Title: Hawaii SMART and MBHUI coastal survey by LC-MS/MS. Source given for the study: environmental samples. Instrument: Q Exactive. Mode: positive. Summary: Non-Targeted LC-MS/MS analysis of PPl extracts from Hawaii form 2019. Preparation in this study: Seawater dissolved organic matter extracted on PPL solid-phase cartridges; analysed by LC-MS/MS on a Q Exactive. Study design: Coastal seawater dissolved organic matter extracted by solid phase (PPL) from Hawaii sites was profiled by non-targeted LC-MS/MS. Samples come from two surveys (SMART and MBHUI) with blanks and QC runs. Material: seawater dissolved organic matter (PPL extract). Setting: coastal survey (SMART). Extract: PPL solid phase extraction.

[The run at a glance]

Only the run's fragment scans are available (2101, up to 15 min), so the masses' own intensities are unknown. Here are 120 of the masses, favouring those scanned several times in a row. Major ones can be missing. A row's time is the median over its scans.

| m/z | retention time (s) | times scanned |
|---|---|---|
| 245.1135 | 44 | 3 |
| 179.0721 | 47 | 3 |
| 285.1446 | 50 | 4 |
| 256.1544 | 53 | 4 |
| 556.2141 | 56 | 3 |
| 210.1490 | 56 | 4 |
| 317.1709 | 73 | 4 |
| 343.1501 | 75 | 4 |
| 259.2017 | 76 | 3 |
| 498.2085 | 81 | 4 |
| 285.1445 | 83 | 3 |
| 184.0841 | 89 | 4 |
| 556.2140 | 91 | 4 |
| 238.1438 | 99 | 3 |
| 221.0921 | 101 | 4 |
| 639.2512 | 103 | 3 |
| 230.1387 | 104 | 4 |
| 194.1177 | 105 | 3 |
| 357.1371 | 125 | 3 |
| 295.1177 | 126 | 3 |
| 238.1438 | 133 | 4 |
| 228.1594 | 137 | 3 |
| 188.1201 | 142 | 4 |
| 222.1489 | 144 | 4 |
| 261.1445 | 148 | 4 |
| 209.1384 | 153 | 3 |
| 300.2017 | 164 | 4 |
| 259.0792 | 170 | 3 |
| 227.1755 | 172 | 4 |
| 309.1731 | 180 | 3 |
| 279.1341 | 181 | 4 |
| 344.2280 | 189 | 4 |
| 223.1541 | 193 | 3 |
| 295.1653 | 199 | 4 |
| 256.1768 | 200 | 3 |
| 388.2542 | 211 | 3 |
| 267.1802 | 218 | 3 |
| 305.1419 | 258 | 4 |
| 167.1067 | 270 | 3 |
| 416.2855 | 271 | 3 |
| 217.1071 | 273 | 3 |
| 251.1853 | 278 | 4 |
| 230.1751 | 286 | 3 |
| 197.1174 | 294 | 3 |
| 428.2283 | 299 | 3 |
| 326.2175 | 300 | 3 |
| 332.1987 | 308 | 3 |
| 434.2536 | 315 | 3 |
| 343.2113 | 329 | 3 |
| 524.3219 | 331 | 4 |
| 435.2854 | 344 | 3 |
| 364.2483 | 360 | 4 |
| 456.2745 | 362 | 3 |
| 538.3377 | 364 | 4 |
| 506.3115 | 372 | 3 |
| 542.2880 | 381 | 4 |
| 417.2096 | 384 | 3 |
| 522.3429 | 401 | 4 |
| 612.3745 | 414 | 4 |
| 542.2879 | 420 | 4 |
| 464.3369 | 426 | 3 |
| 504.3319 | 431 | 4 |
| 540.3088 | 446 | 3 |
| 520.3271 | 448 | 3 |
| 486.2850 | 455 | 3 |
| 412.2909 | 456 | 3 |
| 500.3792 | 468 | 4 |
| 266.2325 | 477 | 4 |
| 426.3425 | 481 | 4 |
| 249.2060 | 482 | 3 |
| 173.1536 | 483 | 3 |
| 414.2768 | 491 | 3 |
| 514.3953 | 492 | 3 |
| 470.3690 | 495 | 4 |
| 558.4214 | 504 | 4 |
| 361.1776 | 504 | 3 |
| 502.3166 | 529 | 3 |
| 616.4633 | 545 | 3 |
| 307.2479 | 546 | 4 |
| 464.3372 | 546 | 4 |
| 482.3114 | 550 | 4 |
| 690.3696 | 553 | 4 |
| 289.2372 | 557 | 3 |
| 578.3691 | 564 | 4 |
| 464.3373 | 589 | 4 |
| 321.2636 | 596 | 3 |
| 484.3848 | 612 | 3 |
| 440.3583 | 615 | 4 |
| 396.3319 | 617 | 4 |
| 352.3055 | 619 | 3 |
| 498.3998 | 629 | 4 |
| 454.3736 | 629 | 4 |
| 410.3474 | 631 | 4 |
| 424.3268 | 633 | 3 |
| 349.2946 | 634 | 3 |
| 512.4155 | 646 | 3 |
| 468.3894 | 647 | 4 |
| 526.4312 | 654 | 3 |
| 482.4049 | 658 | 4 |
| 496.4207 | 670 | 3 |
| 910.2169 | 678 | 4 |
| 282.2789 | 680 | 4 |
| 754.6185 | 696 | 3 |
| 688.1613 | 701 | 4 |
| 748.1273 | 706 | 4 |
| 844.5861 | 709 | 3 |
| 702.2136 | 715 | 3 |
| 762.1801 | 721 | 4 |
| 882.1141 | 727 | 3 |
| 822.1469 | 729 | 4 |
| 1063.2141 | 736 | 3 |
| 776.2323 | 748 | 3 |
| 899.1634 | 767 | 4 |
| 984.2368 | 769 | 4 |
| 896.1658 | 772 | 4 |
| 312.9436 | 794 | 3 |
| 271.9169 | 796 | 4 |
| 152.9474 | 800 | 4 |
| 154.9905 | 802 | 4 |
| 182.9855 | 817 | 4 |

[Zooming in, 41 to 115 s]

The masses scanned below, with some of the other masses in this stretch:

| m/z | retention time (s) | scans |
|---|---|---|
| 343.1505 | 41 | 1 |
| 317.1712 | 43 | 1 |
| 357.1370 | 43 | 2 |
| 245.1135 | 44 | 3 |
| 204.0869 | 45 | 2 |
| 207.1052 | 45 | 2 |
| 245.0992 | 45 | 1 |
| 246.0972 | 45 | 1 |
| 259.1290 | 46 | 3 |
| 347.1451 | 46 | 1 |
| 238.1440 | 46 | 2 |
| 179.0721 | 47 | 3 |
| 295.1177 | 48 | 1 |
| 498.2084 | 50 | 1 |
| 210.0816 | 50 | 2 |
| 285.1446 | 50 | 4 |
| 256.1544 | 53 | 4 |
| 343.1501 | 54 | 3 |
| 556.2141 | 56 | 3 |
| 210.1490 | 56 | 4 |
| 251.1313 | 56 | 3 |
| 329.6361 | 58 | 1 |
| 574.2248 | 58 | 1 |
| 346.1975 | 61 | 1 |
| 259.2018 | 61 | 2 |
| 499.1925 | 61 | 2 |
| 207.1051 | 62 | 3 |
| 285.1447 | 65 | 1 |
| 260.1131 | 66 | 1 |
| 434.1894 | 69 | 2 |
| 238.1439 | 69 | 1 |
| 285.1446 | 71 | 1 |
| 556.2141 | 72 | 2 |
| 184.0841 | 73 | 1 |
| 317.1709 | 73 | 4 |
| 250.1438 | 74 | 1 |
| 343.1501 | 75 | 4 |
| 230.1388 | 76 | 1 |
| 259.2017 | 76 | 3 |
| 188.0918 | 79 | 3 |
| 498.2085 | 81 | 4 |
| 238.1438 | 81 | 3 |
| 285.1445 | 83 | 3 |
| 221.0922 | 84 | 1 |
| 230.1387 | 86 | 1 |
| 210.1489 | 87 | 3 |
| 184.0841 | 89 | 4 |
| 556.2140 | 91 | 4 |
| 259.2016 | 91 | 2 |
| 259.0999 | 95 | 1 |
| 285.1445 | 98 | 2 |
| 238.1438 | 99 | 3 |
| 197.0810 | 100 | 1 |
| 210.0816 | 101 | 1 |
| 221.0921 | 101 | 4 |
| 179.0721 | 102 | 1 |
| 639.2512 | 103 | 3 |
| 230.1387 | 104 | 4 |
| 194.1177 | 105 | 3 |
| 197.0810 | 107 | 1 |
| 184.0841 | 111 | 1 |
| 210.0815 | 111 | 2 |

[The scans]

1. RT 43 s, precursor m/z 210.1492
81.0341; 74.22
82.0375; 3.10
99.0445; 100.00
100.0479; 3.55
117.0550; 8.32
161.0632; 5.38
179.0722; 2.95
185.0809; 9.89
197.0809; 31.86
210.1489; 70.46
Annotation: Composition C12H20NO2+; not identified further. (p = 0.98).
Annotated peaks: 81.0341 C5H5O+; 99.0445 C5H7O2+; 210.1489 precursor

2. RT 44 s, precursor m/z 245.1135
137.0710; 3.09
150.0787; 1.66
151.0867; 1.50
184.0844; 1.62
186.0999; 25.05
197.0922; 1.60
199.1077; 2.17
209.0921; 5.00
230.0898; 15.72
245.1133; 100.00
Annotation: Composition C10H17N2O5+; not identified further. (p = 1.00). Likely class: Carboxylic acids and derivatives.
Annotated peaks: 137.0710 C7H9N2O+; 151.0867 C8H11N2O+ loss of C2H6O4; 197.0922 C9H13N2O3+ loss of CH4O2; 199.1077 C9H15N2O3+ loss of CH2O2; 209.0921 C10H13N2O3+ loss of 2 H2O; 230.0898 C9H14N2O5+•; 245.1133 precursor

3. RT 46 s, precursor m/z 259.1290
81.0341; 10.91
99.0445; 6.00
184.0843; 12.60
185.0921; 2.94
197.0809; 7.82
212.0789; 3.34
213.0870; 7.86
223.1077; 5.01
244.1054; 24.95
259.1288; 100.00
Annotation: Ion C11H19N2O5+, likely [M+H]+ of C11H18N2O5; structure open. (p = 0.99).
Possible structures for C11H18N2O5 [M+H]+ (probability): 0.16 COC1=C(N)CC(O)(CO)CC1=NC=C(O)CO (in silico); 0.84 something else
Annotated peaks: 81.0341 C5H5O+; 99.0445 C5H7O2+; 184.0843 C8H12N2O3+•; 185.0921 C8H13N2O3+ loss of C3H6O2; 197.0809 C10H13O4+ loss of CH6N2O; 212.0789 C9H12N2O4+•; 213.0870 C9H13N2O4+ loss of C2H6O; 223.1077 C11H15N2O3+ loss of 2 H2O; 244.1054 C10H16N2O5+•; 259.1288 precursor

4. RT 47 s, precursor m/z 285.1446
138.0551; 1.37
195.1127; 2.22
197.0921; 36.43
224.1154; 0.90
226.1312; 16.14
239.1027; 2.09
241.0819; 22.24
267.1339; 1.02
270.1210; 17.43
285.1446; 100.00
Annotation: [M+H]+, C13H20N2O5, CC=CNC1=C(OC)C(=NCC(=O)O)CC(O)(CO)C1, Palythene [level 2] The isomer CCC=NC1=C(OC)C(=NCC(=O)O)CC(O)(CO)C1 fits about as well.
Annotated peaks: 138.0551 C7H8NO2+; 195.1127 C10H15N2O2+ loss of C3H6O3; 197.0921 C9H13N2O3+ loss of C4H8O2; 226.1312 C11H18N2O3+•; 239.1027 C11H15N2O4+ loss of C2H6O; 241.0819 C10H13N2O5+ loss of C3H8; 267.1339 C13H19N2O4+ loss of H2O; 270.1210 C12H18N2O5+•; 285.1446 precursor

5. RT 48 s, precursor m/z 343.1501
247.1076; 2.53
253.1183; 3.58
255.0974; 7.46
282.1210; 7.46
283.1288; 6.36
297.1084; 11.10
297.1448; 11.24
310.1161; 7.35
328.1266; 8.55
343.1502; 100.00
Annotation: Ion C15H23N2O7+, likely [M+H]+ of C15H22N2O7; structure open. (p = 1.00).
Annotated peaks: 247.1076 C13H15N2O3+; 253.1183 C12H17N2O4+ loss of C3H6O3; 255.0974 C11H15N2O5+ loss of C4H8O2; 282.1210 C13H18N2O5+•; 283.1288 C13H19N2O5+ loss of C2H4O2; 297.1084 C13H17N2O6+ loss of C2H6O; 297.1448 C14H21N2O5+ loss of CH2O2; 310.1161 C14H18N2O6+•; 328.1266 C14H20N2O7+•; 343.1502 precursor

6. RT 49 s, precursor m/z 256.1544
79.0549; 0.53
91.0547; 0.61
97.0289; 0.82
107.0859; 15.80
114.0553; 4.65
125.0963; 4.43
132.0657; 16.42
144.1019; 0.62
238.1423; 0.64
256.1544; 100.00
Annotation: Composition C13H22NO4+; not identified further. (p = 0.98).
Annotated peaks: 97.0289 C5H5O2+; 107.0859 C8H11+; 114.0553 C5H8NO2+; 125.0963 C8H13O+; 132.0657 C5H10NO3+; 256.1544 precursor

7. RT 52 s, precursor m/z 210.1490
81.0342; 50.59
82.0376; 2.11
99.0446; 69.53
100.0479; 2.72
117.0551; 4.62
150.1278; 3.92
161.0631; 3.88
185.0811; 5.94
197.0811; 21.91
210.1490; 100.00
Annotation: Composition C12H20NO2+; not identified further. (p = 0.98).
Annotated peaks: 81.0342 C5H5O+; 99.0446 C5H7O2+; 150.1278 C10H16N+ loss of C2H4O2; 210.1490 precursor

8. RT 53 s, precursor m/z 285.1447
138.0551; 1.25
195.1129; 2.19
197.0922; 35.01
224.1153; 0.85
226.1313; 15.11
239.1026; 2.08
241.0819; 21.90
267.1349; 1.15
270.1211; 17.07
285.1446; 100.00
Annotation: Level 2: Palythene | C13H20N2O5 | [M+H]+ | CC=CNC1=C(OC)C(=NCC(=O)O)CC(O)(CO)C1 Ambiguous: CCC=NC1=C(OC)C(=NCC(=O)O)CC(O)(CO)C1 fits too. Belongs to Organic acids and derivatives > Carboxylic acids and derivatives.
Annotated peaks: 138.0551 C7H8NO2+; 195.1129 C10H15N2O2+ loss of C3H6O3; 197.0922 C9H13N2O3+ loss of C4H8O2; 226.1313 C11H18N2O3+•; 239.1026 C11H15N2O4+ loss of C2H6O; 241.0819 C10H13N2O5+ loss of C3H8; 267.1349 C13H19N2O4+ loss of H2O; 270.1211 C12H18N2O5+•; 285.1446 precursor

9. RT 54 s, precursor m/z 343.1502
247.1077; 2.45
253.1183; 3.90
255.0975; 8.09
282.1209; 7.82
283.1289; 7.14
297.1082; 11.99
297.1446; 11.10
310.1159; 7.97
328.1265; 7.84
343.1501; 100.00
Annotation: Ion C15H23N2O7+, likely [M+H]+ of C15H22N2O7; structure open. (p = 1.00). Likely class: Carboxylic acids and derivatives.
Annotated peaks: 247.1077 C13H15N2O3+; 253.1183 C12H17N2O4+ loss of C3H6O3; 255.0975 C11H15N2O5+ loss of C4H8O2; 282.1209 C13H18N2O5+•; 283.1289 C13H19N2O5+ loss of C2H4O2; 297.1082 C13H17N2O6+ loss of C2H6O; 297.1446 C14H21N2O5+ loss of CH2O2; 310.1159 C14H18N2O6+•; 328.1265 C14H20N2O7+•; 343.1501 precursor

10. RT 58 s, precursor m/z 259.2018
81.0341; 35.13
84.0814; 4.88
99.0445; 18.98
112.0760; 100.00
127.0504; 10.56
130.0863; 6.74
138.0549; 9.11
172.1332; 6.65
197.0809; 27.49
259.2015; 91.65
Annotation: Formula C13H26N2O3 ([M+H]+), rings plus double bonds: 2. No structure assigned.
Annotated peaks: 81.0341 C5H5O+; 84.0814 C5H10N+; 99.0445 C5H7O2+; 112.0760 C6H10NO+; 127.0504 C5H7N2O2+; 130.0863 C6H12NO2+; 138.0549 C7H8NO2+; 172.1332 C9H18NO2+ loss of C4H9NO; 259.2015 precursor

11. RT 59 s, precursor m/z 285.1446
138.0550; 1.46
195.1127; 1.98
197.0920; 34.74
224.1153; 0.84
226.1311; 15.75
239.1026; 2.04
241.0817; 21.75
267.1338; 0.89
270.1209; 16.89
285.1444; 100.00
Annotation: [M+H]+ of Palythene (C13H20N2O5); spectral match. CC=CNC1=C(OC)C(=NCC(=O)O)CC(O)(CO)C1 The spectrum does not separate it from CCC=NC1=C(OC)C(=NCC(=O)O)CC(O)(CO)C1. Compound class: Organic acids and derivatives > Carboxylic acids and derivatives.
Annotated peaks: 138.0550 C7H8NO2+; 195.1127 C10H15N2O2+ loss of C3H6O3; 197.0920 C9H13N2O3+ loss of C4H8O2; 226.1311 C11H18N2O3+•; 239.1026 C11H15N2O4+ loss of C2H6O; 241.0817 C10H13N2O5+ loss of C3H8; 267.1338 C13H19N2O4+ loss of H2O; 270.1209 C12H18N2O5+•; 285.1444 precursor

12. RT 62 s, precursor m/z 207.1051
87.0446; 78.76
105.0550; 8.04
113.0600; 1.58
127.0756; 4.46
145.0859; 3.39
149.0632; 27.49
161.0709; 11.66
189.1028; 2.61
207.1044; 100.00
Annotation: Best formula C9H18O3S as [M+H]+; not identified further.
Annotated peaks: 87.0446 C4H7O2+; 105.0550 C4H9O3+; 127.0756 C7H11O2+; 145.0859 C7H13O3+ loss of C2H6S; 149.0632 C6H13O2S+ loss of C3H6O; 207.1044 precursor

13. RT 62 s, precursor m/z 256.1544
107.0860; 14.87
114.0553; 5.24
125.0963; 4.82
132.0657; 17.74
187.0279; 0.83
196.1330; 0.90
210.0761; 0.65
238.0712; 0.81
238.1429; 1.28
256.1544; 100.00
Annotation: Composition C13H22NO4+; not identified further. (p = 0.98).
Annotated peaks: 107.0860 C8H11+; 114.0553 C5H8NO2+; 125.0963 C8H13O+; 132.0657 C5H10NO3+; 196.1330 C11H18NO2+ loss of C2H4O2; 256.1544 precursor

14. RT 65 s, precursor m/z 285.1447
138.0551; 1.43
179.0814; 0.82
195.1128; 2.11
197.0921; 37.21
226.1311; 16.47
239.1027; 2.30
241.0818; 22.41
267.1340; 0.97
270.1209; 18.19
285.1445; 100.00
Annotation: Level 2: Palythene | C13H20N2O5 | [M+H]+ | CC=CNC1=C(OC)C(=NCC(=O)O)CC(O)(CO)C1 The isomer CCC=NC1=C(OC)C(=NCC(=O)O)CC(O)(CO)C1 fits about as well.
Annotated peaks: 138.0551 C7H8NO2+; 179.0814 C9H11N2O2+; 195.1128 C10H15N2O2+ loss of C3H6O3; 197.0921 C9H13N2O3+ loss of C4H8O2; 226.1311 C11H18N2O3+•; 239.1027 C11H15N2O4+ loss of C2H6O; 241.0818 C10H13N2O5+ loss of C3H8; 267.1340 C13H19N2O4+ loss of H2O; 270.1209 C12H18N2O5+•; 285.1445 precursor

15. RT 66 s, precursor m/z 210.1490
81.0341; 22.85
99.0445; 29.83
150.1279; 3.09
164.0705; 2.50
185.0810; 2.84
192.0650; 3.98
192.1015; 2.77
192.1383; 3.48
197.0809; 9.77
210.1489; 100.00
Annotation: Composition C12H20NO2+; not identified further. (p = 0.98).
Annotated peaks: 81.0341 C5H5O+; 99.0445 C5H7O2+; 150.1279 C10H16N+ loss of C2H4O2; 192.1383 C12H18NO+ loss of H2O; 210.1489 precursor

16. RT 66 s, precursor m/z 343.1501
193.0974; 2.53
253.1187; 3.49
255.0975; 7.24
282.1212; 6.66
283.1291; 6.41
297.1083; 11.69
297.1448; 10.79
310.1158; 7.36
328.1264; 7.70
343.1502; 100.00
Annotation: Ion C15H23N2O7+, likely [M+H]+ of C15H22N2O7; structure open. (p = 1.00). Likely class: Carboxylic acids and derivatives.
Annotated peaks: 193.0974 C10H13N2O2+; 253.1187 C12H17N2O4+ loss of C3H6O3; 255.0975 C11H15N2O5+ loss of C4H8O2; 282.1212 C13H18N2O5+•; 283.1291 C13H19N2O5+ loss of C2H4O2; 297.1083 C13H17N2O6+ loss of C2H6O; 297.1448 C14H21N2O5+ loss of CH2O2; 310.1158 C14H18N2O6+•; 328.1264 C14H20N2O7+•; 343.1502 precursor

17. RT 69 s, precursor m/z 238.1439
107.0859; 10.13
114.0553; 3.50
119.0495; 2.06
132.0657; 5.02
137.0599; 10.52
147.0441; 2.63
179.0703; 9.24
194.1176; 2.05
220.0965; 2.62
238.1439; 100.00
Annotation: Composition C13H20NO3+; not identified further. (p = 0.99).
Annotated peaks: 107.0859 C8H11+; 114.0553 C5H8NO2+; 119.0495 C8H7O+; 132.0657 C5H10NO3+; 137.0599 C8H9O2+; 179.0703 C10H11O3+ loss of C3H9N; 194.1176 C11H16NO2+ loss of C2H4O; 238.1439 precursor

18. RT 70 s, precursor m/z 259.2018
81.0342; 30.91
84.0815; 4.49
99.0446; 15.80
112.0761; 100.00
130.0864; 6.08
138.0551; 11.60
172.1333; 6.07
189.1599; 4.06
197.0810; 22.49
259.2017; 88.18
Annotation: Formula only (level 4): C13H26N2O3, [M+H]+.
Annotated peaks: 81.0342 C5H5O+; 84.0815 C5H10N+; 99.0446 C5H7O2+; 112.0761 C6H10NO+; 130.0864 C6H12NO2+; 138.0551 C7H8NO2+; 172.1333 C9H18NO2+ loss of C4H9NO; 189.1599 C9H21N2O2+ loss of C4H6O; 259.2017 precursor

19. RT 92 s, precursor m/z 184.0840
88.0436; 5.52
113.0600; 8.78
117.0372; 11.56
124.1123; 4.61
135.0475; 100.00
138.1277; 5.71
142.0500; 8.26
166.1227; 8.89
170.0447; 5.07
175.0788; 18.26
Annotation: By mass alone: 142.0500 C6H8NO3+, 113.0600 C6H9O2+.

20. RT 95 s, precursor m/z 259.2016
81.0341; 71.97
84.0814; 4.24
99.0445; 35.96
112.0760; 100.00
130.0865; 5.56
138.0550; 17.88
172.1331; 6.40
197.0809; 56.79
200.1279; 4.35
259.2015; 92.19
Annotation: Tentative composition C13H27N2O3+. This scan alone may not settle the call. (p = 0.75).
Annotated peaks: 81.0341 C5H5O+; 84.0814 C5H10N+; 99.0445 C5H7O2+; 112.0760 C6H10NO+; 130.0865 C6H12NO2+; 138.0550 C7H8NO2+; 172.1331 C9H18NO2+ loss of C4H9NO; 200.1279 C10H18NO3+ loss of C3H9N; 259.2015 precursor

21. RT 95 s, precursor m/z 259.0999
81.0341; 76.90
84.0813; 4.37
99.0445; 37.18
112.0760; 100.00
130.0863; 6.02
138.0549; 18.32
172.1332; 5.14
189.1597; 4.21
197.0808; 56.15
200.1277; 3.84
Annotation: By mass alone: 99.0445 C5H7O2+, 81.0341 C5H5O+.

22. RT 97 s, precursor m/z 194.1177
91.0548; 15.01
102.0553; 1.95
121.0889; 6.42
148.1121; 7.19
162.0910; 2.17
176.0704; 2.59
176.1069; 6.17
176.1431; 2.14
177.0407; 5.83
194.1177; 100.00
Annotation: Composition C11H16NO2+; not identified further. (p = 0.99).
Annotated peaks: 91.0548 C7H7+; 102.0553 C4H8NO2+ loss of C7H8; 121.0889 C8H11N+•; 148.1121 C10H14N+ loss of CH2O2; 162.0910 C10H12NO+ loss of CH4O; 176.1069 C11H14NO+ loss of H2O; 194.1177 precursor

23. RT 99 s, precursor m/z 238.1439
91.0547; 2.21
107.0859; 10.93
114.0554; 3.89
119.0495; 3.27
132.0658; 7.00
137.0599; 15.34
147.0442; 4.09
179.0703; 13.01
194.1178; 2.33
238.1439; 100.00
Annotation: Composition C13H20NO3+; not identified further. (p = 0.99).
Annotated peaks: 91.0547 C7H7+; 107.0859 C8H11+; 114.0554 C5H8NO2+; 119.0495 C8H7O+; 132.0658 C5H10NO3+; 137.0599 C8H9O2+; 179.0703 C10H11O3+ loss of C3H9N; 194.1178 C11H16NO2+ loss of C2H4O; 238.1439 precursor

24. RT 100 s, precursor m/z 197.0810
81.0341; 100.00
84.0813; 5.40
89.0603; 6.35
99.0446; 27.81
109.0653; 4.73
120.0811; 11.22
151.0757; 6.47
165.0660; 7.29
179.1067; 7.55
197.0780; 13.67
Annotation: Precursor ion composition C10H13O4+; no structure assigned.
Annotated peaks: 81.0341 C5H5O+; 89.0603 C4H9O2+; 99.0446 C5H7O2+ loss of C5H6O2; 109.0653 C7H9O+ loss of C3H4O3; 151.0757 C9H11O2+ loss of CH2O2

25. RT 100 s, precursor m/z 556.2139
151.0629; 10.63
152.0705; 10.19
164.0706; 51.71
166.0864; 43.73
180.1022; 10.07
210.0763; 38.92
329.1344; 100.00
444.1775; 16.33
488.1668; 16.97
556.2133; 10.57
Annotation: By mass alone: 152.0705 C8H10NO2+. Candidate ion formulas, none certain: C24H34N3O12+, score 0.27.

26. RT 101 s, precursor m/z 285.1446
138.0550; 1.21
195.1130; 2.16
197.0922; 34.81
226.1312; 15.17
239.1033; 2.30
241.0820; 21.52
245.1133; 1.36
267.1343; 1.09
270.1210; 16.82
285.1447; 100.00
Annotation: [M+H]+ of Palythene (C13H20N2O5); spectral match. CC=CNC1=C(OC)C(=NCC(=O)O)CC(O)(CO)C1 The spectrum does not separate it from CCC=NC1=C(OC)C(=NCC(=O)O)CC(O)(CO)C1.
Annotated peaks: 138.0550 C7H8NO2+; 195.1130 C10H15N2O2+ loss of C3H6O3; 197.0922 C9H13N2O3+ loss of C4H8O2; 226.1312 C11H18N2O3+•; 239.1033 C11H15N2O4+ loss of C2H6O; 241.0820 C10H13N2O5+ loss of C3H8; 267.1343 C13H19N2O4+ loss of H2O; 270.1210 C12H18N2O5+•; 285.1447 precursor

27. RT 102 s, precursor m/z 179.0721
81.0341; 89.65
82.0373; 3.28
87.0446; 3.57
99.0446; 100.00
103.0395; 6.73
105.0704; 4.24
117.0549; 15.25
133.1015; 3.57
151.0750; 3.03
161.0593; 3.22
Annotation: By mass alone: 117.0549 C5H9O3+, 99.0446 C5H7O2+, 81.0341 C5H5O+.

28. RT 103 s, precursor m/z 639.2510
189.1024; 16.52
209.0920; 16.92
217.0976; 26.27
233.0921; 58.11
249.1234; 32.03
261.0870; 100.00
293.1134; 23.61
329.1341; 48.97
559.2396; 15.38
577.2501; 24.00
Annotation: Unassigned.

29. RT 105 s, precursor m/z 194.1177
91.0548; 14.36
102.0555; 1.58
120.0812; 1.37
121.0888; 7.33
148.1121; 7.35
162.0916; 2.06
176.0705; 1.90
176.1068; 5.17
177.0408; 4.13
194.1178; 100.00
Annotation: Composition C11H16NO2+; not identified further. (p = 1.00).
Annotated peaks: 91.0548 C7H7+; 102.0555 C4H8NO2+ loss of C7H8; 120.0812 C8H10N+ loss of C3H6O2; 121.0888 C8H11N+•; 148.1121 C10H14N+ loss of CH2O2; 162.0916 C10H12NO+ loss of CH4O; 176.1068 C11H14NO+ loss of H2O; 194.1178 precursor

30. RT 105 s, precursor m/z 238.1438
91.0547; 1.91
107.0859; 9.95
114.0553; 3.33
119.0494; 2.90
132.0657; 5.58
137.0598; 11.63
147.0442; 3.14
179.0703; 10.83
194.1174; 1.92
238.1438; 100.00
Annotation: Composition C13H20NO3+; not identified further. (p = 0.99).
Annotated peaks: 91.0547 C7H7+; 107.0859 C8H11+; 114.0553 C5H8NO2+; 119.0494 C8H7O+; 132.0657 C5H10NO3+; 137.0598 C8H9O2+; 179.0703 C10H11O3+ loss of C3H9N; 194.1174 C11H16NO2+ loss of C2H4O; 238.1438 precursor

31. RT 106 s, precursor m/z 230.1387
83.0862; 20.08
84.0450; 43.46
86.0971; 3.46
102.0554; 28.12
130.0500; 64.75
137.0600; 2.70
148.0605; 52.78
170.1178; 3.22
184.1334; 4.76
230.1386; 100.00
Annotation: [M+H]+ of C11H19NO4; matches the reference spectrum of O=C(O)CCC(NC1CCCCC1)C(=O)O.
Annotated peaks: 83.0862 C6H11+ (piece *C1CCCCC1); 84.0450 C4H6NO+; 102.0554 C4H8NO2+; 130.0500 C5H8NO3+; 148.0605 C5H10NO4+ (piece *NC(CCC(=O)O)C(=O)O); 184.1334 C10H18NO2+ loss of CH2O2; 230.1386 precursor

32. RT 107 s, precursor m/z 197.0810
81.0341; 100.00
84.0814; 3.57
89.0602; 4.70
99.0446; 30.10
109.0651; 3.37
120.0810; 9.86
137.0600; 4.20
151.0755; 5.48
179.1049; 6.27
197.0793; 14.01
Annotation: Composition C10H13O4+; not identified further. (p = 0.99).
Annotated peaks: 81.0341 C5H5O+; 89.0602 C4H9O2+; 99.0446 C5H7O2+ loss of C5H6O2; 137.0600 C8H9O2+ loss of C2H4O2; 151.0755 C9H11O2+ loss of CH2O2; 197.0793 precursor

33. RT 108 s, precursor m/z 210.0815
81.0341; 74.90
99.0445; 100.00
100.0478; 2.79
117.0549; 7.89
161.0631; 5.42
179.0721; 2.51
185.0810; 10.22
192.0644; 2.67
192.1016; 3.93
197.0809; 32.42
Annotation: By mass alone: 117.0549 C5H9O3+.

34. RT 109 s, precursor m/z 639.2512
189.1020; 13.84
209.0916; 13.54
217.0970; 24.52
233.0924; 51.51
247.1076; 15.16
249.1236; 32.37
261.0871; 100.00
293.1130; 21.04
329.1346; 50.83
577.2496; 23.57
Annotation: C35H38F3N2O4S+ fits the precursor's mass; [M+H]+ of C35H37F3N2O4S. Structure not assigned.
Annotated peaks: 189.1020 C11H13N2O+; 217.0970 C12H13N2O2+; 577.2496 C34H36F3N2OS+ loss of CH2O3

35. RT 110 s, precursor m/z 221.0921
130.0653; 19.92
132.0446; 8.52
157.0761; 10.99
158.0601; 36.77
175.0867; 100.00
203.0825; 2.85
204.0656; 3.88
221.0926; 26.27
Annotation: [M+H]+ of C11H12N2O3; best candidate, uncertain: Oxindolylalanine, NC(CC1C(=O)Nc2ccccc21)C(=O)O. (p = 0.64). Likely class: Indoles and derivatives.
Possible structures for C11H12N2O3 [M+H]+ (probability): 0.64 Oxindolylalanine, NC(CC1C(=O)Nc2ccccc21)C(=O)O; 0.04 O=C(O)C1CC2c3ccccc3NOC2N1; 0.04 2-(3-amino-2-oxo-3,4-dihydro-1H-quinolin-4-yl)acetic acid, NC1C(=O)Nc2ccccc2C1CC(=O)O; 0.03 O=C(O)C1CC2(O)c3ccccc3NC2N1; 0.25 something else
Annotated peaks: 130.0653 C9H8N+ loss of C2H5NO3; 132.0446 C8H6NO+ loss of C3H7NO2; 157.0761 C10H9N2+ loss of CH2O2 + H2O; 158.0601 C10H8NO+ loss of CH5NO2; 175.0867 C10H11N2O+ loss of CH2O2; 221.0926 precursor

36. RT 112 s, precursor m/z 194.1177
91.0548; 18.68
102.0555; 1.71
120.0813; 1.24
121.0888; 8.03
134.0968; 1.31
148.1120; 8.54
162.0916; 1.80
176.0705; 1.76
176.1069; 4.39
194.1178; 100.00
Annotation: Ion C11H16NO2+, likely [M+H]+ of C11H15NO2; structure open. (p = 0.87).
Annotated peaks: 91.0548 C7H7+; 102.0555 C4H8NO2+ loss of C7H8; 120.0813 C8H10N+ loss of C3H6O2; 121.0888 C8H11N+•; 134.0968 C9H12N+ loss of C2H4O2; 148.1120 C10H14N+ loss of CH2O2; 162.0916 C10H12NO+ loss of CH4O; 176.1069 C11H14NO+ loss of H2O; 194.1178 precursor

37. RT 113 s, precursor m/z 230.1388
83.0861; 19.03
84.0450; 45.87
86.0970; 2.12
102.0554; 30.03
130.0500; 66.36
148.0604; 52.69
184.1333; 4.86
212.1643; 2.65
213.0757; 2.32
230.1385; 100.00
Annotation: [M+H]+ of C11H19NO4; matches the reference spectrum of O=C(O)CCC(NC1CCCCC1)C(=O)O.
Annotated peaks: 83.0861 C6H11+ (piece *C1CCCCC1); 84.0450 C4H6NO+; 102.0554 C4H8NO2+; 130.0500 C5H8NO3+; 148.0604 C5H10NO4+ (piece *NC(CCC(=O)O)C(=O)O); 184.1333 C10H18NO2+ loss of CH2O2; 230.1385 precursor

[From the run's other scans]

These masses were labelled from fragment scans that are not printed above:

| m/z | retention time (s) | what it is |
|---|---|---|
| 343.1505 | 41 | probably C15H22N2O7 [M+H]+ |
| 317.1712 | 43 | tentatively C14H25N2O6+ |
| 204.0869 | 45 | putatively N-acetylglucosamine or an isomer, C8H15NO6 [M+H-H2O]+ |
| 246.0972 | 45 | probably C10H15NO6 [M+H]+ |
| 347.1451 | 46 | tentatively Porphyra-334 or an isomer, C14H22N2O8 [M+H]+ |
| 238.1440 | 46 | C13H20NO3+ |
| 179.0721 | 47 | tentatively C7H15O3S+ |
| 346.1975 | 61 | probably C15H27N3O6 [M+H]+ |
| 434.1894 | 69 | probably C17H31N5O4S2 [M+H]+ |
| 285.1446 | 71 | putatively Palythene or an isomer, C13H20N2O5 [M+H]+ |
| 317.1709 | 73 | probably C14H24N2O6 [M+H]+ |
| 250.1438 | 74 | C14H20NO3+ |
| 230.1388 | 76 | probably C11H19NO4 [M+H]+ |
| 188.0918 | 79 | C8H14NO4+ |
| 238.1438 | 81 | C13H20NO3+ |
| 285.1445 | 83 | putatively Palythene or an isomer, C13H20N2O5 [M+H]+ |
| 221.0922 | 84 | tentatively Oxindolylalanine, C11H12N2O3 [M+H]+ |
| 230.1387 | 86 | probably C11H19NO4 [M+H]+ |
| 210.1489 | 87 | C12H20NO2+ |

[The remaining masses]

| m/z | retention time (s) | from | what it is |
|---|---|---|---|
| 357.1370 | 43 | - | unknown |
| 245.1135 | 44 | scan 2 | C10H17N2O5+ |
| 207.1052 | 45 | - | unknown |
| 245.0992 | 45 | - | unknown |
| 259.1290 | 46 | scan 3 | probably C11H18N2O5 [M+H]+ |
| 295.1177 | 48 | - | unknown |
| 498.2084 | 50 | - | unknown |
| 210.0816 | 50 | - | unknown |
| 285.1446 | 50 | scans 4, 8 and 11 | putatively Palythene or an isomer, C13H20N2O5 [M+H]+ |
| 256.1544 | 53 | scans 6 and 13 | C13H22NO4+ |
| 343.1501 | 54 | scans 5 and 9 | probably C15H22N2O7 [M+H]+ |
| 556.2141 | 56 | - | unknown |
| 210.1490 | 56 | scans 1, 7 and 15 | C12H20NO2+ |
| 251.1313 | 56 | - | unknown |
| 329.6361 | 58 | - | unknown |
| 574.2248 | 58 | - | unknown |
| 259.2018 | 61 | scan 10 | probably C13H26N2O3 [M+H]+ |
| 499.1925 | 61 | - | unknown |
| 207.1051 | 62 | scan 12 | probably C9H18O3S [M+H]+ |
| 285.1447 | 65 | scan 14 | putatively Palythene or an isomer, C13H20N2O5 [M+H]+ |
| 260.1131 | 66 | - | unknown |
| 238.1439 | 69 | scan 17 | C13H20NO3+ |
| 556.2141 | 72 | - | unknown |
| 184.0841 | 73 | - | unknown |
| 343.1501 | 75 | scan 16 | probably C15H22N2O7 [M+H]+ |
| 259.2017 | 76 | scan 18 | probably C13H26N2O3 [M+H]+ |
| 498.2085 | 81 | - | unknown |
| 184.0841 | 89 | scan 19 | unknown |
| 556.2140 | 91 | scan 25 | unknown |
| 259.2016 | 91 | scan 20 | tentatively C13H27N2O3+ |
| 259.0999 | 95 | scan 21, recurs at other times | unknown (perhaps background, or a peak's tail) |
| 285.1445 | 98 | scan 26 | putatively Palythene or an isomer, C13H20N2O5 [M+H]+ |
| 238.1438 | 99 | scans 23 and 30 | C13H20NO3+ |
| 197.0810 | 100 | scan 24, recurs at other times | C10H13O4+ (perhaps background, or a peak's tail) |
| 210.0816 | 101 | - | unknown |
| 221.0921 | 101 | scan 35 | tentatively Oxindolylalanine, C11H12N2O3 [M+H]+ |
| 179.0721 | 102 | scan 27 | unknown |
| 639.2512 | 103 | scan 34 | probably C35H37F3N2O4S [M+H]+ |
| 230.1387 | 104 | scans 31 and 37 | putatively O=C(O)CCC(NC1CCCCC1)C(=O)O, C11H19NO4 [M+H]+ |
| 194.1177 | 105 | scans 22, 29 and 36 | probably C11H15NO2 [M+H]+ |
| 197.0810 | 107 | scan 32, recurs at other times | C10H13O4+ (perhaps background, or a peak's tail) |
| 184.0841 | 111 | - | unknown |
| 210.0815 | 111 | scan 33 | unknown |